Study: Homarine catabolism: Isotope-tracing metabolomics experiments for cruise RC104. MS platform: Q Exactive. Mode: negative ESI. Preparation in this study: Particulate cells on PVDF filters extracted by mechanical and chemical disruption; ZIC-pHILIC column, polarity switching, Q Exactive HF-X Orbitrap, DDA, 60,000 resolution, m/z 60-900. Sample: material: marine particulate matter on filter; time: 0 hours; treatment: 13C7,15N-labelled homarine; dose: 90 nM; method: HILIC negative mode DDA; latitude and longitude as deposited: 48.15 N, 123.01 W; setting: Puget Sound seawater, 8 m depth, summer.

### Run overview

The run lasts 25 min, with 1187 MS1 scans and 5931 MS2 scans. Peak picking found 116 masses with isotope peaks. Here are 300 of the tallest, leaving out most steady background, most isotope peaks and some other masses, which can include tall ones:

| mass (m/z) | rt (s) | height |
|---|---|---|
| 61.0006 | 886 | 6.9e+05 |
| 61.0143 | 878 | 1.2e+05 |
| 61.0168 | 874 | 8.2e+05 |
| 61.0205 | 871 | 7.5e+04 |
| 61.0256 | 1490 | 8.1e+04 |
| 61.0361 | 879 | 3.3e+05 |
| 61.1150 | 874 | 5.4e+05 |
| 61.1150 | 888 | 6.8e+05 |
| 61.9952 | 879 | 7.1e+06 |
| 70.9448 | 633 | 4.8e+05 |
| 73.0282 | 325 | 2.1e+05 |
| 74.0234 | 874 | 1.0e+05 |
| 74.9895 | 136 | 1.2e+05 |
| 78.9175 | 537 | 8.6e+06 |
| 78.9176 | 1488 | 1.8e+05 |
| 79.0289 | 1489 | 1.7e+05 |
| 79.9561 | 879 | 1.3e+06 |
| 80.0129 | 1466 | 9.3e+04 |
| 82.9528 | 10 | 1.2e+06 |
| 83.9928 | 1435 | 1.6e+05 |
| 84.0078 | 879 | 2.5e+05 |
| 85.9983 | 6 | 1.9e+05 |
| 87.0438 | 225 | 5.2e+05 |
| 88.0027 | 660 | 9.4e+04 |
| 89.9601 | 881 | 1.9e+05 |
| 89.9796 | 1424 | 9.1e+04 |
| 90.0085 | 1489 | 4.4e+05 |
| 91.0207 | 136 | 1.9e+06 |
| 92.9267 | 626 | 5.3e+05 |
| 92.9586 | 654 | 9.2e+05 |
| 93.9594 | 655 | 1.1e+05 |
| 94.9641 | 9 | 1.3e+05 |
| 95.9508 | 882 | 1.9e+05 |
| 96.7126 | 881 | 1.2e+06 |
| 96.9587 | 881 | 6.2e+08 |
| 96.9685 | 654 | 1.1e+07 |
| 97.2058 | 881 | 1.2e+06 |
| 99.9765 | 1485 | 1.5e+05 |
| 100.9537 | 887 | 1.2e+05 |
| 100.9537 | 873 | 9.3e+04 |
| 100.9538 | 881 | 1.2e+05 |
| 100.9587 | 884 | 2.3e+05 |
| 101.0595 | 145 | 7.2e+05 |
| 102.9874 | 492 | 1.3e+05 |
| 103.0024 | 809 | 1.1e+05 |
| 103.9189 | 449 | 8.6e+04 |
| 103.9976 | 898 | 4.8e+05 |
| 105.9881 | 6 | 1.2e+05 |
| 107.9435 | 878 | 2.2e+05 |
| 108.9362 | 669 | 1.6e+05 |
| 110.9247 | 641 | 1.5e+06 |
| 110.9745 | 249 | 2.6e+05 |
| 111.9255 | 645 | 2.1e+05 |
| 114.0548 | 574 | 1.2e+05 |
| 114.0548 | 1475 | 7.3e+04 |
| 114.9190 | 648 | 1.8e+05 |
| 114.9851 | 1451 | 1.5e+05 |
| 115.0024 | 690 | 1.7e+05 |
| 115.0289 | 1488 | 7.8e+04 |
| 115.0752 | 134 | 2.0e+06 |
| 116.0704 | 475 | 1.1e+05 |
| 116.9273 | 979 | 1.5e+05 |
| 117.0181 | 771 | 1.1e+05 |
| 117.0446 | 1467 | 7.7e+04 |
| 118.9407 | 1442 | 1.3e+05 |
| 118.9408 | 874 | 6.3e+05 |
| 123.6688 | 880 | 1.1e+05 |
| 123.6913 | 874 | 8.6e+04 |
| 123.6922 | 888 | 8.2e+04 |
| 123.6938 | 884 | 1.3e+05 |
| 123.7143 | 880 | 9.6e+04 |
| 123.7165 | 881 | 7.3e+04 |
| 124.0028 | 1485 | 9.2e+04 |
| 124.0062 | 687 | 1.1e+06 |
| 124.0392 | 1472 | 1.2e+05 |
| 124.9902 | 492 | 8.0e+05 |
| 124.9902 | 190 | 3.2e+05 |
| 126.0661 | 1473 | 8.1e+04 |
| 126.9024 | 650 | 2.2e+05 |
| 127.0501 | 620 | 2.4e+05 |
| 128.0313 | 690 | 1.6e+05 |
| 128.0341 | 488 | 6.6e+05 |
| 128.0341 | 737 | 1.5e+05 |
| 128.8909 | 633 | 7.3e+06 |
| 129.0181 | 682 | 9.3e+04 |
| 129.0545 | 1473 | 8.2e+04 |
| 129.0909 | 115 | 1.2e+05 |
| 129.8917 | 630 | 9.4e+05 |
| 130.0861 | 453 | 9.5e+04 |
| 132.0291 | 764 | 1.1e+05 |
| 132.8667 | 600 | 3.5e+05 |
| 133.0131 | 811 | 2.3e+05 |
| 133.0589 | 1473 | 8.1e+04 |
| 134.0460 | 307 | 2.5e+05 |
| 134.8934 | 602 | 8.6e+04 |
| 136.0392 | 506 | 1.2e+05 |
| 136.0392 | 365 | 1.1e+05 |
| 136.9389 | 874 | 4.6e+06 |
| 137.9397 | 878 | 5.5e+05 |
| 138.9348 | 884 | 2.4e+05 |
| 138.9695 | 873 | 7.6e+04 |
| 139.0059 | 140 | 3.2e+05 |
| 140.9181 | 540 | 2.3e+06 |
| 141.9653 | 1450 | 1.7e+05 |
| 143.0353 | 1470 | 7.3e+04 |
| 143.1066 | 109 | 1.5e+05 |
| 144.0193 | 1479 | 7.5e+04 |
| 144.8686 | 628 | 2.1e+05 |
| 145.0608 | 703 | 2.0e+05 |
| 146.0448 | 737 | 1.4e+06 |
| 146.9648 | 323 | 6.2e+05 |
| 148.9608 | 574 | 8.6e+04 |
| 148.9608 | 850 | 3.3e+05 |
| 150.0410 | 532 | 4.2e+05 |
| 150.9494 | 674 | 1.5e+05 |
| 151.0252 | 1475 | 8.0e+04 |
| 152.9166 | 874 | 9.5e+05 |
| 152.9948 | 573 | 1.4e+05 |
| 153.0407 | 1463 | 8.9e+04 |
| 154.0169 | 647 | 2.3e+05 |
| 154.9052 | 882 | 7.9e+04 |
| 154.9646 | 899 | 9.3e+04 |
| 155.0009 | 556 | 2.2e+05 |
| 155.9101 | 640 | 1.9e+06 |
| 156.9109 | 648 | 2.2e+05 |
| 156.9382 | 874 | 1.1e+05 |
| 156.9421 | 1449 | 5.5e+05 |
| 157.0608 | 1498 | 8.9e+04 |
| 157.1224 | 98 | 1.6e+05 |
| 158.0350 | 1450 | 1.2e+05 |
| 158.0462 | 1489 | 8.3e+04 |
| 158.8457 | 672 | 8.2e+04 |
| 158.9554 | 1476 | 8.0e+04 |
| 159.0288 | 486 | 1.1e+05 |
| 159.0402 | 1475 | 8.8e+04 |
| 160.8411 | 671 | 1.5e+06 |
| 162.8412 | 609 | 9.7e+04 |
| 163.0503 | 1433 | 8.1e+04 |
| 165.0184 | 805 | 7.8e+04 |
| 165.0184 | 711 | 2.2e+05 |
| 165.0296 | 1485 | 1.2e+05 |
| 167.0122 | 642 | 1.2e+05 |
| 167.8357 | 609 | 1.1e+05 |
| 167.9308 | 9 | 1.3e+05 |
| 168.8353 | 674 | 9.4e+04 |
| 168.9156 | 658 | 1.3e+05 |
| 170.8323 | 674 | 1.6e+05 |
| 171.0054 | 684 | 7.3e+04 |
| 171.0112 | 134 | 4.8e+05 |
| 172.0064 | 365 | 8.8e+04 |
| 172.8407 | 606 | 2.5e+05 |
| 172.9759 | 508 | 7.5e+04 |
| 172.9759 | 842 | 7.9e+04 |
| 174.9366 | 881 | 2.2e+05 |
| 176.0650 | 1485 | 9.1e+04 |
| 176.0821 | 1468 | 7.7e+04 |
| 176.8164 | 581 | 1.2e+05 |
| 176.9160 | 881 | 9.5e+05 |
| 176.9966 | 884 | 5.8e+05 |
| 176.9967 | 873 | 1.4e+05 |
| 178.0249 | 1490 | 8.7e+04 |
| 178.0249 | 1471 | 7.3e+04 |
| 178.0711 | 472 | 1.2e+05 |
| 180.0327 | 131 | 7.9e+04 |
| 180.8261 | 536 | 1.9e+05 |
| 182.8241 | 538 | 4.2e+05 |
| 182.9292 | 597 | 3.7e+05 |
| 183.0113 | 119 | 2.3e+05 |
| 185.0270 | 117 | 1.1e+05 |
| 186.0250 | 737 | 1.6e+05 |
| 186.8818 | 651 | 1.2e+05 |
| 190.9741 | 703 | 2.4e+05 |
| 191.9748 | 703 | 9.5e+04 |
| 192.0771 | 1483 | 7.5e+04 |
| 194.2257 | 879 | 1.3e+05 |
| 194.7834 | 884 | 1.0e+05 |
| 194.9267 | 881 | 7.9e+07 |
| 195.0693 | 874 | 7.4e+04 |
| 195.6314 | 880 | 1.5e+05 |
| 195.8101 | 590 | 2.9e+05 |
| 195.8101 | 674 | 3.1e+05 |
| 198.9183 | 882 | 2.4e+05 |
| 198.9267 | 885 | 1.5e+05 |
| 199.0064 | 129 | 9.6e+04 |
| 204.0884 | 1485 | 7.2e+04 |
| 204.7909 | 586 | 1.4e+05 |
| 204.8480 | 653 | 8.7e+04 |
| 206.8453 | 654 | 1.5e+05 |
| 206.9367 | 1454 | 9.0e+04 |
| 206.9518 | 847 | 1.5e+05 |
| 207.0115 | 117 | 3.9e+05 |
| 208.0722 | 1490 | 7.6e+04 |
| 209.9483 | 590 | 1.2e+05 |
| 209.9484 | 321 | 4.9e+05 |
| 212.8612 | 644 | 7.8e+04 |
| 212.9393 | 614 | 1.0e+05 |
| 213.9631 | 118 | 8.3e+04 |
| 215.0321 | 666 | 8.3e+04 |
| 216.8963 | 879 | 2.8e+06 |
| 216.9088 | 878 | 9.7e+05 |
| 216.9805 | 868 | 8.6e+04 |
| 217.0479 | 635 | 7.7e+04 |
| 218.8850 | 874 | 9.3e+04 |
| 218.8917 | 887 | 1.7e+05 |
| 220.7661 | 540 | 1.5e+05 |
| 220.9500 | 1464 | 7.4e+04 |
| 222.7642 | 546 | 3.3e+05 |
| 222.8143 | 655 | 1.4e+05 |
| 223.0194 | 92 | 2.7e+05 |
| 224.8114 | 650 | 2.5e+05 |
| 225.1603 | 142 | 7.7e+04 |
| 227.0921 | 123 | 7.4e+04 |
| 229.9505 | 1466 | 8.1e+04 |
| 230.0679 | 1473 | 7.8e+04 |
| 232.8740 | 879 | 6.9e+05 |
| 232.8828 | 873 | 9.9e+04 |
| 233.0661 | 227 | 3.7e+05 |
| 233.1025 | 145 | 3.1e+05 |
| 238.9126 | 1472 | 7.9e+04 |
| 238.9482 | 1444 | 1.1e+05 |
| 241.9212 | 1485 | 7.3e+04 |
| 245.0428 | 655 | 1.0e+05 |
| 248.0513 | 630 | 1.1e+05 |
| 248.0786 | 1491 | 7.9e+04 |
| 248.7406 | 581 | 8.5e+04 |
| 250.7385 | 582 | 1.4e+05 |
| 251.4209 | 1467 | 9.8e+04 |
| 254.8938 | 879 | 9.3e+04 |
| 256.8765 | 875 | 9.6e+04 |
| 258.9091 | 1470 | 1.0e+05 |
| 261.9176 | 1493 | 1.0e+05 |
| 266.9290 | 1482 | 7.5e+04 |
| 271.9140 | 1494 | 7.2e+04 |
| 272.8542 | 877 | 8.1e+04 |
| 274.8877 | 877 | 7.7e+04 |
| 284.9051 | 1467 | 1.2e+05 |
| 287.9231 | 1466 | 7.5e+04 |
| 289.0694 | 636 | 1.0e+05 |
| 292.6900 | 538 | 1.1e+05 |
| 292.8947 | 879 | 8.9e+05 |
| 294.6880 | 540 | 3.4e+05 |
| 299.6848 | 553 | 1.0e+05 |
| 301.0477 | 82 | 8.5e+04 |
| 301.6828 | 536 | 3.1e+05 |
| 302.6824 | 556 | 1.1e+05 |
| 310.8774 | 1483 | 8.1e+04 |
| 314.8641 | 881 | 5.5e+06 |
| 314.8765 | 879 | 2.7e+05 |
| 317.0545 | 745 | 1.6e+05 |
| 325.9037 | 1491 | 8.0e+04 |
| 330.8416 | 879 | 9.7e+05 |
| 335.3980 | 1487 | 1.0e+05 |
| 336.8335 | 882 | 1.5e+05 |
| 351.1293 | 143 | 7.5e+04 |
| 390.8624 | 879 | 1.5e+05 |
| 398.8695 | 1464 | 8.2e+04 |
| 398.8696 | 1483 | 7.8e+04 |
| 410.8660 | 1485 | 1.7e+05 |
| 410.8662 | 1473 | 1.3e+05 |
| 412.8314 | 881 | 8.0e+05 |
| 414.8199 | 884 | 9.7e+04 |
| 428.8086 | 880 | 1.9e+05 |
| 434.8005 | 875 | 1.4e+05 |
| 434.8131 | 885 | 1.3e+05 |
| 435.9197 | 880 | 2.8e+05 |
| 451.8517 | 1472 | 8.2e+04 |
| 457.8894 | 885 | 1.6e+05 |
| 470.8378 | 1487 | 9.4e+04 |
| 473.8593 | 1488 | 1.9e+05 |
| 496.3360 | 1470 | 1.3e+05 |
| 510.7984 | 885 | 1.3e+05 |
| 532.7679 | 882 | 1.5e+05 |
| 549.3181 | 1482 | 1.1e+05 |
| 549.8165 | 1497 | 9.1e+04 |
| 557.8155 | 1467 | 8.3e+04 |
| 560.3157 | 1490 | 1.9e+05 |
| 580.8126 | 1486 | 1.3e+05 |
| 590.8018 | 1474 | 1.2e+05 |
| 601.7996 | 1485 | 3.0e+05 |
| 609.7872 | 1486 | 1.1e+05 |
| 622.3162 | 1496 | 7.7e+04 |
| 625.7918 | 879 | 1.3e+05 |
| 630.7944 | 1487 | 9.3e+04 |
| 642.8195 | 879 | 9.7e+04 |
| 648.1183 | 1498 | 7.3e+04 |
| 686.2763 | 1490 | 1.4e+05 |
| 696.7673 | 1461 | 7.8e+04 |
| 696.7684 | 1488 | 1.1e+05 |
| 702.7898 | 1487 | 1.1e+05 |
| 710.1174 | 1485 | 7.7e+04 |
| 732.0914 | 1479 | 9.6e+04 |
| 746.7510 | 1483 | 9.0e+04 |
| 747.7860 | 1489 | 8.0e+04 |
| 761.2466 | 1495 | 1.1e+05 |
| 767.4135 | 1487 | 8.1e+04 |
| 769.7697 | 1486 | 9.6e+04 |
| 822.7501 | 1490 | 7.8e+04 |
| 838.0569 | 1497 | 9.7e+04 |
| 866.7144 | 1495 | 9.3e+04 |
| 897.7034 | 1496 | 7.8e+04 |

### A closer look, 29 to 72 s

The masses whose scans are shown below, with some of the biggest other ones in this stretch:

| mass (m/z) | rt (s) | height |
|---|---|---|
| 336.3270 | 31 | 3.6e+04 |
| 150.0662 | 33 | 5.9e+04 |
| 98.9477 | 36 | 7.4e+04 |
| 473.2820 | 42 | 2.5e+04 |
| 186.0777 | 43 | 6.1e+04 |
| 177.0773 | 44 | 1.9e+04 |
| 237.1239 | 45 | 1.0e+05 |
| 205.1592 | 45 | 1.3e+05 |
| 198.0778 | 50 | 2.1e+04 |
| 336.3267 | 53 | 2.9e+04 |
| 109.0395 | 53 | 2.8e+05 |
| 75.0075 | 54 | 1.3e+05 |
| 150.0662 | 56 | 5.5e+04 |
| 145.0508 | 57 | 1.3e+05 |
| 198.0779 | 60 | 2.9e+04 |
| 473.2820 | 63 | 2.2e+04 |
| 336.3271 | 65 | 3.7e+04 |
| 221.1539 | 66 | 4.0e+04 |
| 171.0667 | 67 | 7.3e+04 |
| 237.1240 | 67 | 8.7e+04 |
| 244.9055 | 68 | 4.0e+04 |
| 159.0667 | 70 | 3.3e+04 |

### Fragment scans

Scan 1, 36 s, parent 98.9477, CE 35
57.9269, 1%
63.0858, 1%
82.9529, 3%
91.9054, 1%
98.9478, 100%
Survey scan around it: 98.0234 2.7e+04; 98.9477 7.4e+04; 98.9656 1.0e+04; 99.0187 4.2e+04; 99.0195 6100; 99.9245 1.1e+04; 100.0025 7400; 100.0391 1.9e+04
Likely inorganic or metal-containing ion.

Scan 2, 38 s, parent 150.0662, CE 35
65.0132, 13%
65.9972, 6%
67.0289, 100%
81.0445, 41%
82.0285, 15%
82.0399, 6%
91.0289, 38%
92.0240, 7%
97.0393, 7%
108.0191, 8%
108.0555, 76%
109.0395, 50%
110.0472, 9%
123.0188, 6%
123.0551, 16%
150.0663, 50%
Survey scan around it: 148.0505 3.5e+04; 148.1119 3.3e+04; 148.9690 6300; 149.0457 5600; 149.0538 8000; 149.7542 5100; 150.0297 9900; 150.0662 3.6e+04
Mass differences fit HCN to 123.0551, C2H2O to 108.0555. No confident formula. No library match.

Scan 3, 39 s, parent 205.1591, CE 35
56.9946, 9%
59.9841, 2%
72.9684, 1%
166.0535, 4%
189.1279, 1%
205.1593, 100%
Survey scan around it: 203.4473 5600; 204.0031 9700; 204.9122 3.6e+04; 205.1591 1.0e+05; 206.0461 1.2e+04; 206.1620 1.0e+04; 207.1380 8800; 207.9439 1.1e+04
Best ion formula, uncertain: C14H21O-. May be an in-source fragment.

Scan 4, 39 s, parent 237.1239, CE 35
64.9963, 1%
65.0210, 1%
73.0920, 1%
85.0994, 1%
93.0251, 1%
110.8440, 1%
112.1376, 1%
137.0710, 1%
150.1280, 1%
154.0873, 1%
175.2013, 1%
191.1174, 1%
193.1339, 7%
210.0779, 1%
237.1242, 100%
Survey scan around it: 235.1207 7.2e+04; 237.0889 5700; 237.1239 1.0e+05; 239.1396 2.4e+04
The ion is C12H17N2O3-. A better scan would help confirm this.

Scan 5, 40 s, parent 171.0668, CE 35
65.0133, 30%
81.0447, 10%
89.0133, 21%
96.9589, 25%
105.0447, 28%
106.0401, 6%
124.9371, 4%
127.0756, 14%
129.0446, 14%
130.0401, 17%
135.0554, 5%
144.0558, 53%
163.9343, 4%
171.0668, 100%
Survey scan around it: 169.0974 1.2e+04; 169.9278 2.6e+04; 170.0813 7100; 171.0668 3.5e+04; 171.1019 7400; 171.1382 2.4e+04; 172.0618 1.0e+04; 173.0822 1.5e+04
The ion is C9H7N4-. May be an in-source fragment.

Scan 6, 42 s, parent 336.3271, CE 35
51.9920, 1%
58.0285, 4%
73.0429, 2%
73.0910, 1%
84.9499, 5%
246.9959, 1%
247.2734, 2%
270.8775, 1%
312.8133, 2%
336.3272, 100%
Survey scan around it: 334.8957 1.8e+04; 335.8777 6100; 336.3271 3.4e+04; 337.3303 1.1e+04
Best ion formula, uncertain: C22H42NO-. A better scan would help confirm this.

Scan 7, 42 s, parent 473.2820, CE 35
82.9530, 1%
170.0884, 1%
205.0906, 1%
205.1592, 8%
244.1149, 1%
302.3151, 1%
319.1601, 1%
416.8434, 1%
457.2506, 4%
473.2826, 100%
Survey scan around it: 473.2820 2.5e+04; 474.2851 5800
Best ion formula, uncertain: C28H42O4P-. A better scan would help confirm this.

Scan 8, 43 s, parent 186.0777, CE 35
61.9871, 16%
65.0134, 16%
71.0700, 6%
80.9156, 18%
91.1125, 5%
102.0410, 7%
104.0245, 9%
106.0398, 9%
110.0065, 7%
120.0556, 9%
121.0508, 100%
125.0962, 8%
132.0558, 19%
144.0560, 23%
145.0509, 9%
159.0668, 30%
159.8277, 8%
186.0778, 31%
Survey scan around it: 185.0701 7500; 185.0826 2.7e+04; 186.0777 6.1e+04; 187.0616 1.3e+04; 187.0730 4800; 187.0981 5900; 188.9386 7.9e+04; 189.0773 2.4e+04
The ion is C9H8N5-. A better scan would help confirm this.

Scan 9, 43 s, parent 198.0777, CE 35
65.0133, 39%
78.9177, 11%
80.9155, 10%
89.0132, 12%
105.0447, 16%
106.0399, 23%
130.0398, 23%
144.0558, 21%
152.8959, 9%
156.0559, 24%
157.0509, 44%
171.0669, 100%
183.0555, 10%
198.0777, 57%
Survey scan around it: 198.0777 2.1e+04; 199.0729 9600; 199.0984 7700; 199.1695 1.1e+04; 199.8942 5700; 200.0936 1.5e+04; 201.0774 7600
The ion is C10H8N5-. A better scan would help confirm this.

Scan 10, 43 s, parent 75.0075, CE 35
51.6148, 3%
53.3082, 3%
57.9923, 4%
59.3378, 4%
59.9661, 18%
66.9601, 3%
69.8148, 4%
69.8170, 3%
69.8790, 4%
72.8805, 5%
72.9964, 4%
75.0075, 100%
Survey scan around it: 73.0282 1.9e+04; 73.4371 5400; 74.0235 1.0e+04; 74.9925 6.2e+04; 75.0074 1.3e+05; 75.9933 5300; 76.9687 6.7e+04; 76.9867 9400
Likely inorganic or metal-containing ion. A better scan would help confirm this.

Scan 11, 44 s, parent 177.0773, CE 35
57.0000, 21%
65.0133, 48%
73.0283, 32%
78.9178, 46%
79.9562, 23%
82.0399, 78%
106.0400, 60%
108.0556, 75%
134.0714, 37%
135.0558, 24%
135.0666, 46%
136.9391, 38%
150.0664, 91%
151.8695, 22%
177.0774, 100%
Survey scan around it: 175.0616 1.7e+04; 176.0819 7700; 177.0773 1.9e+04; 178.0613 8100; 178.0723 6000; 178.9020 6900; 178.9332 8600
Mass differences fit HCN to 150.0664, C2H2O to 135.0666, HNCO to 134.0714. Small ions: 135.0666 C5H11O4-. No confident formula. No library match.

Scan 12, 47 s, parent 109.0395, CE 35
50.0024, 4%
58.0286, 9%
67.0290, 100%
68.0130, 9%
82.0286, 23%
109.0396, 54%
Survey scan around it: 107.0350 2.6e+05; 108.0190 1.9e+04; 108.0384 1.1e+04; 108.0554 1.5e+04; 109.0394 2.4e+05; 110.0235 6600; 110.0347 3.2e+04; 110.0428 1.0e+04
Mass differences fit HCN to 82.0286, C2H2O to 67.0290. No confident formula. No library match.

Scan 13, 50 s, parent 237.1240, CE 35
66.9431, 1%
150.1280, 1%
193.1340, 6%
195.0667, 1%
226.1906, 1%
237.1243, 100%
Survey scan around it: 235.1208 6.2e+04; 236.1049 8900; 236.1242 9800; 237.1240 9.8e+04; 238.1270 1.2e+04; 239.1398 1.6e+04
Best ion formula, uncertain: C12H17N2O3-.

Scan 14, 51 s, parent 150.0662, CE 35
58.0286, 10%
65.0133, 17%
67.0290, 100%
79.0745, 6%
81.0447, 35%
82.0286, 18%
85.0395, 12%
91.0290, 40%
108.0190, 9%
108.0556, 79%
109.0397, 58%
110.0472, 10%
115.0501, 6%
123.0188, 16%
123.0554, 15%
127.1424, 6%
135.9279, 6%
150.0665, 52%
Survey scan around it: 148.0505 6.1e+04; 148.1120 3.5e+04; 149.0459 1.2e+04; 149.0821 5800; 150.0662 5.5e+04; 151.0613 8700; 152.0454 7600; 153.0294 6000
Mass differences fit HCN to 123.0554, C2H2O to 108.0556. No confident formula. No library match.

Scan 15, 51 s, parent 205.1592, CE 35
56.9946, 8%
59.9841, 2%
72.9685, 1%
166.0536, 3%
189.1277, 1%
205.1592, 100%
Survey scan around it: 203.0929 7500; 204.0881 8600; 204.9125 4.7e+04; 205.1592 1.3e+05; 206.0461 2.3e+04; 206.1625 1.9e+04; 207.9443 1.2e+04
Best ion formula, uncertain: C14H21O-. May be an in-source fragment.

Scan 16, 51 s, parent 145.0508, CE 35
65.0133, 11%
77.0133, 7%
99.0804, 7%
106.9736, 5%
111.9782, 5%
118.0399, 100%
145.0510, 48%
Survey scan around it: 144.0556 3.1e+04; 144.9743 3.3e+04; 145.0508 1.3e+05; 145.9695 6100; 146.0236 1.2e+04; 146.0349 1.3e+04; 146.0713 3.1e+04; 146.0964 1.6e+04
Best ion formula, uncertain: C6H9O4-. A better scan would help confirm this. Much of the strong signal is not assigned to this ion.

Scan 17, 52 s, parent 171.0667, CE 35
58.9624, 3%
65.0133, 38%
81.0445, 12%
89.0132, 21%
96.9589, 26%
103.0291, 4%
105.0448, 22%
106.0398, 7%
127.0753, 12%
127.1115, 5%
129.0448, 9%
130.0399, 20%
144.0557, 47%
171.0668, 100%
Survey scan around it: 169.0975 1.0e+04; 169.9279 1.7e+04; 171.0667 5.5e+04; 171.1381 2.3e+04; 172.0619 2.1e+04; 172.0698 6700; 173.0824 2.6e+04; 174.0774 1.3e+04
The ion is C9H7N4-. May be an in-source fragment.

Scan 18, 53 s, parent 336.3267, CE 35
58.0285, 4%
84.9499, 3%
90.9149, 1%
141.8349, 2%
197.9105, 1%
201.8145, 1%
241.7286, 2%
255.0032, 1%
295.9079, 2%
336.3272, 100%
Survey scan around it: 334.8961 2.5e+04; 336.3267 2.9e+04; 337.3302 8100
Best ion formula, uncertain: C22H42NO-. A better scan would help confirm this.

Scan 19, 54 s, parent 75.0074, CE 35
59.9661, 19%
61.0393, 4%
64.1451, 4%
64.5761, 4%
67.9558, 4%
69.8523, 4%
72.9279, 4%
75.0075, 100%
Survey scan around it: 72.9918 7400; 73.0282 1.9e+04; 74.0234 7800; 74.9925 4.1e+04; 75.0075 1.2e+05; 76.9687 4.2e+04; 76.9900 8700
Likely inorganic or metal-containing ion.

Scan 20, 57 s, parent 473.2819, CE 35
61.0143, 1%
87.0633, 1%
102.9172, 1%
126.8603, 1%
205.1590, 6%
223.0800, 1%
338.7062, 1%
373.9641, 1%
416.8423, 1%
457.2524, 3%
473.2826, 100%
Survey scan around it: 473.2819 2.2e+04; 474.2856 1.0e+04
The ion is C28H42O4P-. A better scan would help confirm this.

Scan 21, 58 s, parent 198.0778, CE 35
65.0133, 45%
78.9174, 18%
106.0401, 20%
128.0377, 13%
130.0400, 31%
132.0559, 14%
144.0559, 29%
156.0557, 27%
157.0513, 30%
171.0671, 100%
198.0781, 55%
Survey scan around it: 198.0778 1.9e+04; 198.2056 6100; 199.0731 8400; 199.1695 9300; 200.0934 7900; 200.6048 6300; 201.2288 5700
The ion is C10H8N5-. A better scan would help confirm this.

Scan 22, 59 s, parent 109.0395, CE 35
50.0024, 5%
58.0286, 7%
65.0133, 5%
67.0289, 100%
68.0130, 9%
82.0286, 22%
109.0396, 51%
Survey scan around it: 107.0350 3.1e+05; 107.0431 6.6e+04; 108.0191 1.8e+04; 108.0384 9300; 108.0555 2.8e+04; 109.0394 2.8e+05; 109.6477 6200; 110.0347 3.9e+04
Mass differences fit HCN to 82.0286, C2H2O to 67.0289. No confident formula. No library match.

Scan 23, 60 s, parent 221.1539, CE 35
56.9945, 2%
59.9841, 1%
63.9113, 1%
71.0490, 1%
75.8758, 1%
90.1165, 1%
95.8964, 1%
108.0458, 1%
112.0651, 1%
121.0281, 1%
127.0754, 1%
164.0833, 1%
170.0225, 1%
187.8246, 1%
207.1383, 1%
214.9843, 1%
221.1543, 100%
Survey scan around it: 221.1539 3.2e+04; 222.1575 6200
Best ion formula, uncertain: C14H21O2-. A better scan would help confirm this.

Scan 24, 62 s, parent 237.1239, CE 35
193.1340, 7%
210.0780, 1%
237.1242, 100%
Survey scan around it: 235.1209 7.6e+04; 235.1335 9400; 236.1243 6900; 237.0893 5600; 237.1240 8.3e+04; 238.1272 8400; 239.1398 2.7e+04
The ion is C12H17N2O3-. A better scan would help confirm this.

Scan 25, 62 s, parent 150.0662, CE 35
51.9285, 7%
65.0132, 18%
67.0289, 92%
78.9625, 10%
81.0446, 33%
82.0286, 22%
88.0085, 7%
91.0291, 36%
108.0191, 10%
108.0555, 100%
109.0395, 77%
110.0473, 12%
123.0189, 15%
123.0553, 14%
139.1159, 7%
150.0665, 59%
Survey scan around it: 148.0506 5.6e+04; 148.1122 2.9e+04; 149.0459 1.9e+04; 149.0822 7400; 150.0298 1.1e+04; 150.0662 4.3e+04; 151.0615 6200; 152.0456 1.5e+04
Mass differences fit HCN to 123.0553, C2H2O to 108.0555, C3H6 to 108.0191. No confident formula. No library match.

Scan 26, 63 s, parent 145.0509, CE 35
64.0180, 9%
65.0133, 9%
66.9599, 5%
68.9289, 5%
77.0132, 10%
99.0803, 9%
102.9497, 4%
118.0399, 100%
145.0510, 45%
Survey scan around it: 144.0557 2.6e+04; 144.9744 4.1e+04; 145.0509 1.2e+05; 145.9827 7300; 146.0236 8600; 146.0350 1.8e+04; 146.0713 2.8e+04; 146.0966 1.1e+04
Best ion formula, uncertain: C6H9O4-. A better scan would help confirm this. Much of the strong signal is not assigned to this ion.

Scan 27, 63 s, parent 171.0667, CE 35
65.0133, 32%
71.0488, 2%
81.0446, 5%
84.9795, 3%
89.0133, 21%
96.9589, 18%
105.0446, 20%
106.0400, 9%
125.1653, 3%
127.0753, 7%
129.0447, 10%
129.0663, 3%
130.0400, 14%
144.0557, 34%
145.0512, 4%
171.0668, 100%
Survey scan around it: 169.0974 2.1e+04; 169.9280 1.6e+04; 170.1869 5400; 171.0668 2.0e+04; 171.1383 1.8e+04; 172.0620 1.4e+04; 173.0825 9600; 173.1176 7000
Mass differences fit HCN to 144.0557. Small ions: 145.0512 C6H9O4-. No confident formula. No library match.

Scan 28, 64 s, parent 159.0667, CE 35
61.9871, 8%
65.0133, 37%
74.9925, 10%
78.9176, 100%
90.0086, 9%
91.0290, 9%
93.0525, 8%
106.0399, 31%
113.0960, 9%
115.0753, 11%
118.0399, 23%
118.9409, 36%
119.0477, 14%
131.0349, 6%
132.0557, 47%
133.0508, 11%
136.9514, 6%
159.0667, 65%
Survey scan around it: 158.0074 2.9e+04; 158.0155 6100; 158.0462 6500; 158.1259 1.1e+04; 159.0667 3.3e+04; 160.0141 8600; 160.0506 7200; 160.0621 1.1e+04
Mass differences fit HCN to 132.0557. Small ions: 133.0508 C5H9O4-. No confident formula. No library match.

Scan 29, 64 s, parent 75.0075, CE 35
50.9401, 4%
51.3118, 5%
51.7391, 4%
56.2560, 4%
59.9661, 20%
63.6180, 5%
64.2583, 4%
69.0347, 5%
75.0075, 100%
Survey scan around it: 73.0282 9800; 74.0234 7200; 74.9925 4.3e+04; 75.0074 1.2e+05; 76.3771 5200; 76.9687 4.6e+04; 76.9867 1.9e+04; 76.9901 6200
Likely inorganic or metal-containing ion. A better scan would help confirm this.

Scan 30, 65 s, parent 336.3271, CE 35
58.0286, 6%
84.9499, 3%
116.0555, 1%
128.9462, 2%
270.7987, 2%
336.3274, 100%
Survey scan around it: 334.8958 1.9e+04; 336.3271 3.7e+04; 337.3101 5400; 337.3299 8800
Best ion formula, uncertain: C22H42NO-. A better scan would help confirm this.

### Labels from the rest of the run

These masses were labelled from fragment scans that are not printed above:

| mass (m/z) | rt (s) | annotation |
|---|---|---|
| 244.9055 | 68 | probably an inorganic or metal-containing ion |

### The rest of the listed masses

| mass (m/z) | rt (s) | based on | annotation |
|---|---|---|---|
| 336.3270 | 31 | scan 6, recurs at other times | tentatively C22H42NO- (perhaps background, or a peak's tail) |
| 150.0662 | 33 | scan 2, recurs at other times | unknown (perhaps background, or a peak's tail) |
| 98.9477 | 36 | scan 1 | probably an inorganic or metal-containing ion |
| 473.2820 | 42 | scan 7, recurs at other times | tentatively C28H42O4P- (perhaps background, or a peak's tail) |
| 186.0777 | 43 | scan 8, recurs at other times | probably C9H8N5- (perhaps background, or a peak's tail) |
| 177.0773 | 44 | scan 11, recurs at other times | unknown (perhaps background, or a peak's tail) |
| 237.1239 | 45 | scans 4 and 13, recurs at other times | probably C12H17N2O3- (perhaps background, or a peak's tail) |
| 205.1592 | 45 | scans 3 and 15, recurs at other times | tentatively C14H21O- (perhaps background, or a peak's tail) |
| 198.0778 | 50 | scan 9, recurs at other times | probably C10H8N5- (perhaps background, or a peak's tail) |
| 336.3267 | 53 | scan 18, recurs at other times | tentatively C22H42NO- (perhaps background, or a peak's tail) |
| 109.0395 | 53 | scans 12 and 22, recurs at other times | unknown (perhaps background, or a peak's tail) |
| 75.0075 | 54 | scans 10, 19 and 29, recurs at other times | probably an inorganic or metal-containing ion (perhaps background, or a peak's tail) |
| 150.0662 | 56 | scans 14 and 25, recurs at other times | unknown (perhaps background, or a peak's tail) |
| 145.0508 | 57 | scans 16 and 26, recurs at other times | tentatively C6H9O4- (the spectrum may be mixed) (perhaps background, or a peak's tail) |
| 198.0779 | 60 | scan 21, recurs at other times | probably C10H8N5- (perhaps background, or a peak's tail) |
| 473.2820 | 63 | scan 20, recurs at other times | probably C28H42O4P- (perhaps background, or a peak's tail) |
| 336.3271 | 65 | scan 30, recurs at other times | tentatively C22H42NO- (perhaps background, or a peak's tail) |
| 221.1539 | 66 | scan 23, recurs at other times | tentatively C14H21O2- (perhaps background, or a peak's tail) |
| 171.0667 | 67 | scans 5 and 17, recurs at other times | probably C9H7N4- (perhaps background, or a peak's tail) |
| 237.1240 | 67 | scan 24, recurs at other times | probably C12H17N2O3- (perhaps background, or a peak's tail) |
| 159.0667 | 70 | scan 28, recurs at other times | unknown (perhaps background, or a peak's tail) |